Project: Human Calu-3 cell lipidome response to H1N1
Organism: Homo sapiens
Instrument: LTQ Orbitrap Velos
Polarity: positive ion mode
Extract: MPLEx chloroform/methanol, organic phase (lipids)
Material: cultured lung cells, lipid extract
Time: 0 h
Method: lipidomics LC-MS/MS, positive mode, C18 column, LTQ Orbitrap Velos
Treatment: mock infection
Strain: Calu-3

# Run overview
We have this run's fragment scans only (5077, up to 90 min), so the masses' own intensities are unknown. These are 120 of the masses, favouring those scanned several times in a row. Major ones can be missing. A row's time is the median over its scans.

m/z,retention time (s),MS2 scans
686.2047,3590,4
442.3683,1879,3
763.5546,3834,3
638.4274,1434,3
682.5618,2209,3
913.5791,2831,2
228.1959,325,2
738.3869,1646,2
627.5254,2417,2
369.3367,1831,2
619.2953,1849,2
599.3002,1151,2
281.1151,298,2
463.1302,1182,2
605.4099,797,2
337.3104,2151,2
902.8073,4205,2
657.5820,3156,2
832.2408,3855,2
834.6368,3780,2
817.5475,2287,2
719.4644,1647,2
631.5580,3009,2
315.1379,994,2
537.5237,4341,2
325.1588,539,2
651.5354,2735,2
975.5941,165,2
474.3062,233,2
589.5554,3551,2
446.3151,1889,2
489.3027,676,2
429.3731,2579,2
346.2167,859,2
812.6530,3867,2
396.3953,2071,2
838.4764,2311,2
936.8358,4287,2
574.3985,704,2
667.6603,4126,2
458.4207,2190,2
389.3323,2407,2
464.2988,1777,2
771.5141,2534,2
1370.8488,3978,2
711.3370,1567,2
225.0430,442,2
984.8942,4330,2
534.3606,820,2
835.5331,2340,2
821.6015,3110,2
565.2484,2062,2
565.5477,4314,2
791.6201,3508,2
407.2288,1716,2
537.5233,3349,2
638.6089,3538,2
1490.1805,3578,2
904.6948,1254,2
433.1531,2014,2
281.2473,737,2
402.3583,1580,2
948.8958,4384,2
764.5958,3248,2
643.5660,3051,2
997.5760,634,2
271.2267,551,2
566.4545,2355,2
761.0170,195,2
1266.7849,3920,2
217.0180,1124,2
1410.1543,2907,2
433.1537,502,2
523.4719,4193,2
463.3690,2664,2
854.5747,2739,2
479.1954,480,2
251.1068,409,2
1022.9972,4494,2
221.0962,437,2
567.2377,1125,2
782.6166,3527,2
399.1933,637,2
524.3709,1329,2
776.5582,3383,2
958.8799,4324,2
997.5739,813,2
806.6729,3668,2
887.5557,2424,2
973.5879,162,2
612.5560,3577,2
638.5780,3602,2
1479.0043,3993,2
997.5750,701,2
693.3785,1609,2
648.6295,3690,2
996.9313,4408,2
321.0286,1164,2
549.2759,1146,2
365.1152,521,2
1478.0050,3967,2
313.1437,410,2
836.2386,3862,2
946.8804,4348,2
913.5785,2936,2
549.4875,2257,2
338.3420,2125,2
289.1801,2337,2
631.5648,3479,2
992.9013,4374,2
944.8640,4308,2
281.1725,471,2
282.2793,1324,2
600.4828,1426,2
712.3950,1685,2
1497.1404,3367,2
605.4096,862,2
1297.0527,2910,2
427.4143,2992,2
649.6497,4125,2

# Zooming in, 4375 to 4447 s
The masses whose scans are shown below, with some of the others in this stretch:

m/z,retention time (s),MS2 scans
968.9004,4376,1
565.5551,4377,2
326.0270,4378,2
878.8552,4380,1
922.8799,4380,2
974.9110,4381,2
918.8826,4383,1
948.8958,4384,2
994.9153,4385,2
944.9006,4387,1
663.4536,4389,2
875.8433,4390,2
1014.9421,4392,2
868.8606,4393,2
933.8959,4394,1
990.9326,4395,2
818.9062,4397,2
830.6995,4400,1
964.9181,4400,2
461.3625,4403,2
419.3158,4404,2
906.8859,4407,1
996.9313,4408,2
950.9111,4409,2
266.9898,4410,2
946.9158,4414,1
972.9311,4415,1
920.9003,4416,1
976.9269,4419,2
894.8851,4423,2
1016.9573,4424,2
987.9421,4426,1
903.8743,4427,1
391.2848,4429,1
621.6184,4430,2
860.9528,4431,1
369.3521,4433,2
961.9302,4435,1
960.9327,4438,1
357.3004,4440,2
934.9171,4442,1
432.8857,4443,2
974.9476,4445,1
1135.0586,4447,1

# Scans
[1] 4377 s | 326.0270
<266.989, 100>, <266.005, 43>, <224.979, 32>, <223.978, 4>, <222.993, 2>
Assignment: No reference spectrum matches. Ranked ion formulas (unconfirmed): C12H12N3O4S2+ 0.23. Precursor loses C2H4O2 to 266.005.

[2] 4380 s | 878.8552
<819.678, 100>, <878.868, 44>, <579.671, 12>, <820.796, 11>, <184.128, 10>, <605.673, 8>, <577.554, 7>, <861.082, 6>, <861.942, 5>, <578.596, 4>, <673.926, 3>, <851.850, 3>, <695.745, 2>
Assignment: Tentative composition C56H112NO5+. A better scan would help confirm this. Much of the strong signal is not assigned to this ion.

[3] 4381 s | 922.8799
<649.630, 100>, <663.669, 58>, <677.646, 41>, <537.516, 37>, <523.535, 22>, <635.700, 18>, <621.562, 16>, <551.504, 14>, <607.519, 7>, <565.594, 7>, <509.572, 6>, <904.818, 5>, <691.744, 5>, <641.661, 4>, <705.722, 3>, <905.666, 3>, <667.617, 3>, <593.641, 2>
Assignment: Tentative composition C58H116NO6+.

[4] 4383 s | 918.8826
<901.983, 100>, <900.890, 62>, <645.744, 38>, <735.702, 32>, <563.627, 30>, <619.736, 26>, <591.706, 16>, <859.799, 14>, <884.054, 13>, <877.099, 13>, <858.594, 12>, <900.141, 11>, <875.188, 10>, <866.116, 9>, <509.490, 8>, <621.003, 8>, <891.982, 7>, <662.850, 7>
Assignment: Tentative composition C59H116NO5+. A better scan would help confirm this.

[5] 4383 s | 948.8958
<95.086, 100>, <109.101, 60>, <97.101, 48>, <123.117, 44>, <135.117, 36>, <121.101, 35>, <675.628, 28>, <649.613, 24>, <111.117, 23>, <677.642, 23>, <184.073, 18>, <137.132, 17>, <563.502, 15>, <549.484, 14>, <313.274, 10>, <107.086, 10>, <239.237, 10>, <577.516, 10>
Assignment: Level 3: TG 57:1 | C60H114O6 | [M+NH4]+. Sum composition; the individual chains are not resolved.
Peak assignments:
677.642 C44H85O4+
675.628 C44H83O4+
649.613 C42H81O4+
563.502 C36H67O4+
313.274 C19H37O3+
239.237 C16H31O+
137.132 C10H17+
135.117 C10H15+
123.117 C9H15+
121.101 C9H13+
111.117 C8H15+
109.101 C8H13+
107.086 C8H11+
97.101 C7H13+
95.086 C7H11+

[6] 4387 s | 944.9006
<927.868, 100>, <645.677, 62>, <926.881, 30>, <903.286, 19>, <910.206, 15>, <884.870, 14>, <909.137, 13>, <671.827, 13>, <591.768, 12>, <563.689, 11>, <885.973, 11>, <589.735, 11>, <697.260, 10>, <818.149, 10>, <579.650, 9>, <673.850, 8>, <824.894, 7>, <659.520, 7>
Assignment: Likely formula C61H117NO5 ([M+H]+, ion C61H118NO5+).

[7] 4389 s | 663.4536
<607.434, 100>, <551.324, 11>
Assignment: Ion formula C42H64O4P+; adduct and structure open. A better scan would help confirm this. Much of the strong signal is not assigned to this ion.

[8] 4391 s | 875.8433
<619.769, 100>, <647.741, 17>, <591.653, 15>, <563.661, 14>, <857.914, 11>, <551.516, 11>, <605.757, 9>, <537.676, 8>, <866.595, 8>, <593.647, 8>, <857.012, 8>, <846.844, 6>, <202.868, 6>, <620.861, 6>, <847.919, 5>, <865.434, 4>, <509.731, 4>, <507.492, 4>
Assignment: Tentative composition C57H111O5+. A better scan would help confirm this.

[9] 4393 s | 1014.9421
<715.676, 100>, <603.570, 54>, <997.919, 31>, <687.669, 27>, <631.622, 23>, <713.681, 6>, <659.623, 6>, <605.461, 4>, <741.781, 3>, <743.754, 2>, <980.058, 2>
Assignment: Tentative composition C65H124NO6+.

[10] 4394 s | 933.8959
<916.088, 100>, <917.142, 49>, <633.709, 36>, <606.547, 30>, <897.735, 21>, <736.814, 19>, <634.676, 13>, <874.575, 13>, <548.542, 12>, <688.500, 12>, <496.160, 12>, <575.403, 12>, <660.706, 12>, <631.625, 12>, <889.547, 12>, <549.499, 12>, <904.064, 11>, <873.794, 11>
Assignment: Tentative composition C59H117N2O5+. Another ion of the same compound would help confirm this.

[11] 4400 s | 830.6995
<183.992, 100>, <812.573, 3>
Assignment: Tentative composition C48H97NO7P+. Confidence 0.66.
Peak assignments:
183.992 C7H5O4P+•

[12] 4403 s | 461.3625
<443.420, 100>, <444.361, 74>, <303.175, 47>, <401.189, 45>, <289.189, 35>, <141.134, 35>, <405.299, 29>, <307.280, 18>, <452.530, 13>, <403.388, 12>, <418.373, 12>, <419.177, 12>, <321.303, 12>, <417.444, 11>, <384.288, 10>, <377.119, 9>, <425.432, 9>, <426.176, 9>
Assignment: Tentative composition C29H49O4+. A better scan would help confirm this.

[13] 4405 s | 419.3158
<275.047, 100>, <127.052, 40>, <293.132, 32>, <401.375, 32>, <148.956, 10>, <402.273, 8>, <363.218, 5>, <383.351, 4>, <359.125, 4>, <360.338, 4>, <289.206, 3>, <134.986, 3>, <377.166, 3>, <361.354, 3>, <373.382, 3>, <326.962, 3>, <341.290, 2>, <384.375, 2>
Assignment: Ion formula C26H43O4+; adduct and structure open. A better scan would help confirm this. Much of the strong signal is not assigned to this ion.

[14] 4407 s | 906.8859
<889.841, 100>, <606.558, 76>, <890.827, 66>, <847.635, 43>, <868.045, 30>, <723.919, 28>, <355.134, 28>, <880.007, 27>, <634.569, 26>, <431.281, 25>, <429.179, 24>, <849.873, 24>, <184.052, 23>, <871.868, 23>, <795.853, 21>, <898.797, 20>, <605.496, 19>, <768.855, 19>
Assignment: Tentative composition C58H116NO5+. A better scan would help confirm this.

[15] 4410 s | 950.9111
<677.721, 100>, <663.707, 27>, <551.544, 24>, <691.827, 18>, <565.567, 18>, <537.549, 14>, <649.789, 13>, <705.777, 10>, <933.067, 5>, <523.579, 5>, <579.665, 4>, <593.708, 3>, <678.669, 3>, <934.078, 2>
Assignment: Tentative composition C60H120NO6+.

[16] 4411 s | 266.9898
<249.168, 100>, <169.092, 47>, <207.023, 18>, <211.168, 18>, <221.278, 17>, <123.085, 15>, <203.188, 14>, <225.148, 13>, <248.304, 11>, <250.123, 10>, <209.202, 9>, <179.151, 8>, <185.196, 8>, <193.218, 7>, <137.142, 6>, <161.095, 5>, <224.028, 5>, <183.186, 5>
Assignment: Likely inorganic or metal-containing ion. A better scan would help confirm this. Confidence 0.78.

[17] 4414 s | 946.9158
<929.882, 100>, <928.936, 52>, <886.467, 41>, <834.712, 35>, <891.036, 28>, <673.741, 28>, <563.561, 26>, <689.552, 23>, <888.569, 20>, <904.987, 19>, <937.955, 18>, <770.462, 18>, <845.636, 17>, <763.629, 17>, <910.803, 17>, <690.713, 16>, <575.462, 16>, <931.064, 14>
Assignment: Tentative composition C61H120NO5+.

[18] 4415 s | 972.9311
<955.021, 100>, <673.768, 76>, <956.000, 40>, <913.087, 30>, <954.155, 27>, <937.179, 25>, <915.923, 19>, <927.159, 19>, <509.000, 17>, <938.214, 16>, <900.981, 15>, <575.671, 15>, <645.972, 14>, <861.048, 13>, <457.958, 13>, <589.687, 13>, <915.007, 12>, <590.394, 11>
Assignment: Tentative composition C63H122NO5+. A better scan would help confirm this.

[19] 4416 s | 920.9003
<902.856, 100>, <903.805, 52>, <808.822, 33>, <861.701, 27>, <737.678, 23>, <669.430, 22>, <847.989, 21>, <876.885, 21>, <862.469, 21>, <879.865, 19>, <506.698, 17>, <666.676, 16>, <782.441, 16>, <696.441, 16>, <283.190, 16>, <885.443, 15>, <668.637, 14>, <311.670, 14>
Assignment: Tentative composition C59H118NO5+.

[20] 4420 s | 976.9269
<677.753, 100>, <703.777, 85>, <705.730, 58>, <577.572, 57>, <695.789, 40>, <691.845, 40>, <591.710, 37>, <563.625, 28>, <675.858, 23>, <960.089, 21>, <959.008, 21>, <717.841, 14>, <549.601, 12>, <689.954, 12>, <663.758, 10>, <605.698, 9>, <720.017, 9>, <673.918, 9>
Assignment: Tentative composition C62H122NO6+.

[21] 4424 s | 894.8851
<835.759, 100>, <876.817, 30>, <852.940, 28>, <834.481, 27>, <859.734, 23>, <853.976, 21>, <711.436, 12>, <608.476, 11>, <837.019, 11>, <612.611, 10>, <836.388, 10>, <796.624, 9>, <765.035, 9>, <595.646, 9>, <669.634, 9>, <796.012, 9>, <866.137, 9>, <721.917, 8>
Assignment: Tentative composition C57H116NO5+. A better scan would help confirm this.

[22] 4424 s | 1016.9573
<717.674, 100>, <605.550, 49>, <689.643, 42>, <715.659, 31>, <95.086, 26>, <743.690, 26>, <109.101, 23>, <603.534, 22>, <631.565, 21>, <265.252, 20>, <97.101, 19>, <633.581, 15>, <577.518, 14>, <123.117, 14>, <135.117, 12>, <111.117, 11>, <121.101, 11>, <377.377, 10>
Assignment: Lipid: TG 62:2 (C65H122O6, [M+NH4]+). Only the total of carbons and double bonds is known.
Peak assignments:
743.690 C49H91O4+
717.674 C47H89O4+
715.659 C47H87O4+
689.643 C45H85O4+
633.581 C41H77O4+
631.565 C41H75O4+
605.550 C39H73O4+
603.534 C39H71O4+
577.518 C37H69O4+
377.377 C26H49O+
265.252 C18H33O+
135.117 C10H15+
123.117 C9H15+
121.101 C9H13+
111.117 C8H15+
109.101 C8H13+
97.101 C7H13+
95.086 C7H11+

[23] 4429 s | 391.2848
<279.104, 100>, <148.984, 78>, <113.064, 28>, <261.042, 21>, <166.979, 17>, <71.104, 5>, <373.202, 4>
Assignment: Tentative composition C24H39O4+. A better scan would help confirm this. Much of the strong signal is not assigned to this ion.

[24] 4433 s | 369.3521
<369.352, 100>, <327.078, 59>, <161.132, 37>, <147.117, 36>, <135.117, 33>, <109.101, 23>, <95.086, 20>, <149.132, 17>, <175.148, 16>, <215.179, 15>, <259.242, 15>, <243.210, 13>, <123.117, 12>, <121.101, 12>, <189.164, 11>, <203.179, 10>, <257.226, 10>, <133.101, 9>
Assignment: Ion formula C27H45+; adduct and structure open. Confidence 1.00. Likely class: Steroids and steroid derivatives.
Peak assignments:
369.352 precursor
259.242 C19H31+
257.226 C19H29+
243.210 C18H27+
215.179 C16H23+
203.179 C15H23+
189.164 C14H21+
175.148 C13H19+
161.132 C12H17+
149.132 C11H17+
147.117 C11H15+
135.117 C10H15+
133.101 C10H13+
123.117 C9H15+
121.101 C9H13+
109.101 C8H13+
95.086 C7H11+

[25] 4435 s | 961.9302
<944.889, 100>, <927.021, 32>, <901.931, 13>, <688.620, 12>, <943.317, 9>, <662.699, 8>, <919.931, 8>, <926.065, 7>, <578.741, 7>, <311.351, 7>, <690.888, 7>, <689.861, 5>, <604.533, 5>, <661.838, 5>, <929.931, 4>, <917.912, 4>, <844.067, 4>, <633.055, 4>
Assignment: Tentative composition C62H122NO5+. The selected precursor is its M+1 isotope peak.

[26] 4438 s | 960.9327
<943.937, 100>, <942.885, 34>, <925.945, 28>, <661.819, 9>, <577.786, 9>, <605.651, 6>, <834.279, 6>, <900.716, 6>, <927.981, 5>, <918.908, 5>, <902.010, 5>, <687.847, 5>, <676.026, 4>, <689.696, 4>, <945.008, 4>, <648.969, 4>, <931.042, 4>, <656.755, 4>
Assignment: Tentative composition C62H122NO5+. A better scan would help confirm this.

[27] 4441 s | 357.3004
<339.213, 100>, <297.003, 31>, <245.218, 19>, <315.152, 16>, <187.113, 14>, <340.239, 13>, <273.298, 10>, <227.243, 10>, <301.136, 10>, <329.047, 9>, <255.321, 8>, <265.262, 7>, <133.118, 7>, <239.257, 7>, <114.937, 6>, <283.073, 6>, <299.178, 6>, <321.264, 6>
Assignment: Tentative composition C21H41O4+. A better scan would help confirm this. Much of the strong signal is not assigned to this ion.

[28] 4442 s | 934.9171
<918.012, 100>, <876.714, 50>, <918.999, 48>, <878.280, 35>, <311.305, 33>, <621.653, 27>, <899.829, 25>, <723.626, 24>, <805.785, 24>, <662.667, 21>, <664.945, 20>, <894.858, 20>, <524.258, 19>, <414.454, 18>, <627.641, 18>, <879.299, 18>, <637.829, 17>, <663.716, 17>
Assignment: Tentative composition C60H120NO5+. A better scan would help confirm this.

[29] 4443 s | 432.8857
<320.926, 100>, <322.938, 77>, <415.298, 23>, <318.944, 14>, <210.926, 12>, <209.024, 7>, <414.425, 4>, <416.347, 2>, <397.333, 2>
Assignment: Likely inorganic or metal-containing ion. Confidence 0.80.

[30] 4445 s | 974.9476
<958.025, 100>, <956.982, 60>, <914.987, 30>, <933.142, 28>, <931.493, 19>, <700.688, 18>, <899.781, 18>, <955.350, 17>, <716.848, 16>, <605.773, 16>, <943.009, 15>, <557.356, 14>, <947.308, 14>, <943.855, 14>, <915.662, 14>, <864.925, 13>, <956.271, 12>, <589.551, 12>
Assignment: Tentative composition C63H124NO5+.

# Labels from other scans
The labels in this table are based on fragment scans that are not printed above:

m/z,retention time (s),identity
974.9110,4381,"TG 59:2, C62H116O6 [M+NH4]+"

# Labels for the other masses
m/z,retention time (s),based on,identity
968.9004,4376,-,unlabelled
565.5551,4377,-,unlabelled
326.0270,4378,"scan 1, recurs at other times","unlabelled (perhaps background, or a peak's tail)"
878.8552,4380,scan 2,tentatively C56H112NO5+ (the spectrum may be mixed)
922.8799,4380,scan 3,tentatively C58H116NO6+
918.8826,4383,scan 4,tentatively C59H116NO5+
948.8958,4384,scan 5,"TG 57:1, C60H114O6 [M+NH4]+"
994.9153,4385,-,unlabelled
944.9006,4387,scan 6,probably C61H117NO5 [M+H]+
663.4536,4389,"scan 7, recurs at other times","probably C42H64O4P+ (the spectrum may be mixed) (perhaps background, or a peak's tail)"
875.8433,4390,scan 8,tentatively C57H111O5+
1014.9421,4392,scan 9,tentatively C65H124NO6+
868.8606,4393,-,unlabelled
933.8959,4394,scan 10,tentatively C59H117N2O5+
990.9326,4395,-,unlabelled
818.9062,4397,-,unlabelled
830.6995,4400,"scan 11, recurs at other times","tentatively C48H97NO7P+ (perhaps background, or a peak's tail)"
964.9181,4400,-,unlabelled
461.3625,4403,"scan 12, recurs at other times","tentatively C29H49O4+ (perhaps background, or a peak's tail)"
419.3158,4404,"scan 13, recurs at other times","probably C26H43O4+ (the spectrum may be mixed) (perhaps background, or a peak's tail)"
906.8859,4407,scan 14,tentatively C58H116NO5+
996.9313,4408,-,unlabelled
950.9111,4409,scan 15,tentatively C60H120NO6+
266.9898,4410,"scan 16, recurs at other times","probably an inorganic or metal-containing ion (perhaps background, or a peak's tail)"
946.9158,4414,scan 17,tentatively C61H120NO5+
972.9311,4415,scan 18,tentatively C63H122NO5+
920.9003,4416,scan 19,tentatively C59H118NO5+
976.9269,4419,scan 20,tentatively C62H122NO6+
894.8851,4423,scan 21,tentatively C57H116NO5+
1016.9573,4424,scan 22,"TG 62:2, C65H122O6 [M+NH4]+"
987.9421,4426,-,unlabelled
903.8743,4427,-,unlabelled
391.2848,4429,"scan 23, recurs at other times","tentatively C24H39O4+ (the spectrum may be mixed) (perhaps background, or a peak's tail)"
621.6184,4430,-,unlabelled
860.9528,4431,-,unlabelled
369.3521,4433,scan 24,C27H45+
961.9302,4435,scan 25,perhaps an isotope peak of C62H122NO5+
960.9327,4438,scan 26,tentatively C62H122NO5+
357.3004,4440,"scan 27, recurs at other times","tentatively C21H41O4+ (the spectrum may be mixed) (perhaps background, or a peak's tail)"
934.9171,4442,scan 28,tentatively C60H120NO5+
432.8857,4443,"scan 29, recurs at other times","probably an inorganic or metal-containing ion (perhaps background, or a peak's tail)"
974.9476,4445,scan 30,tentatively C63H124NO5+
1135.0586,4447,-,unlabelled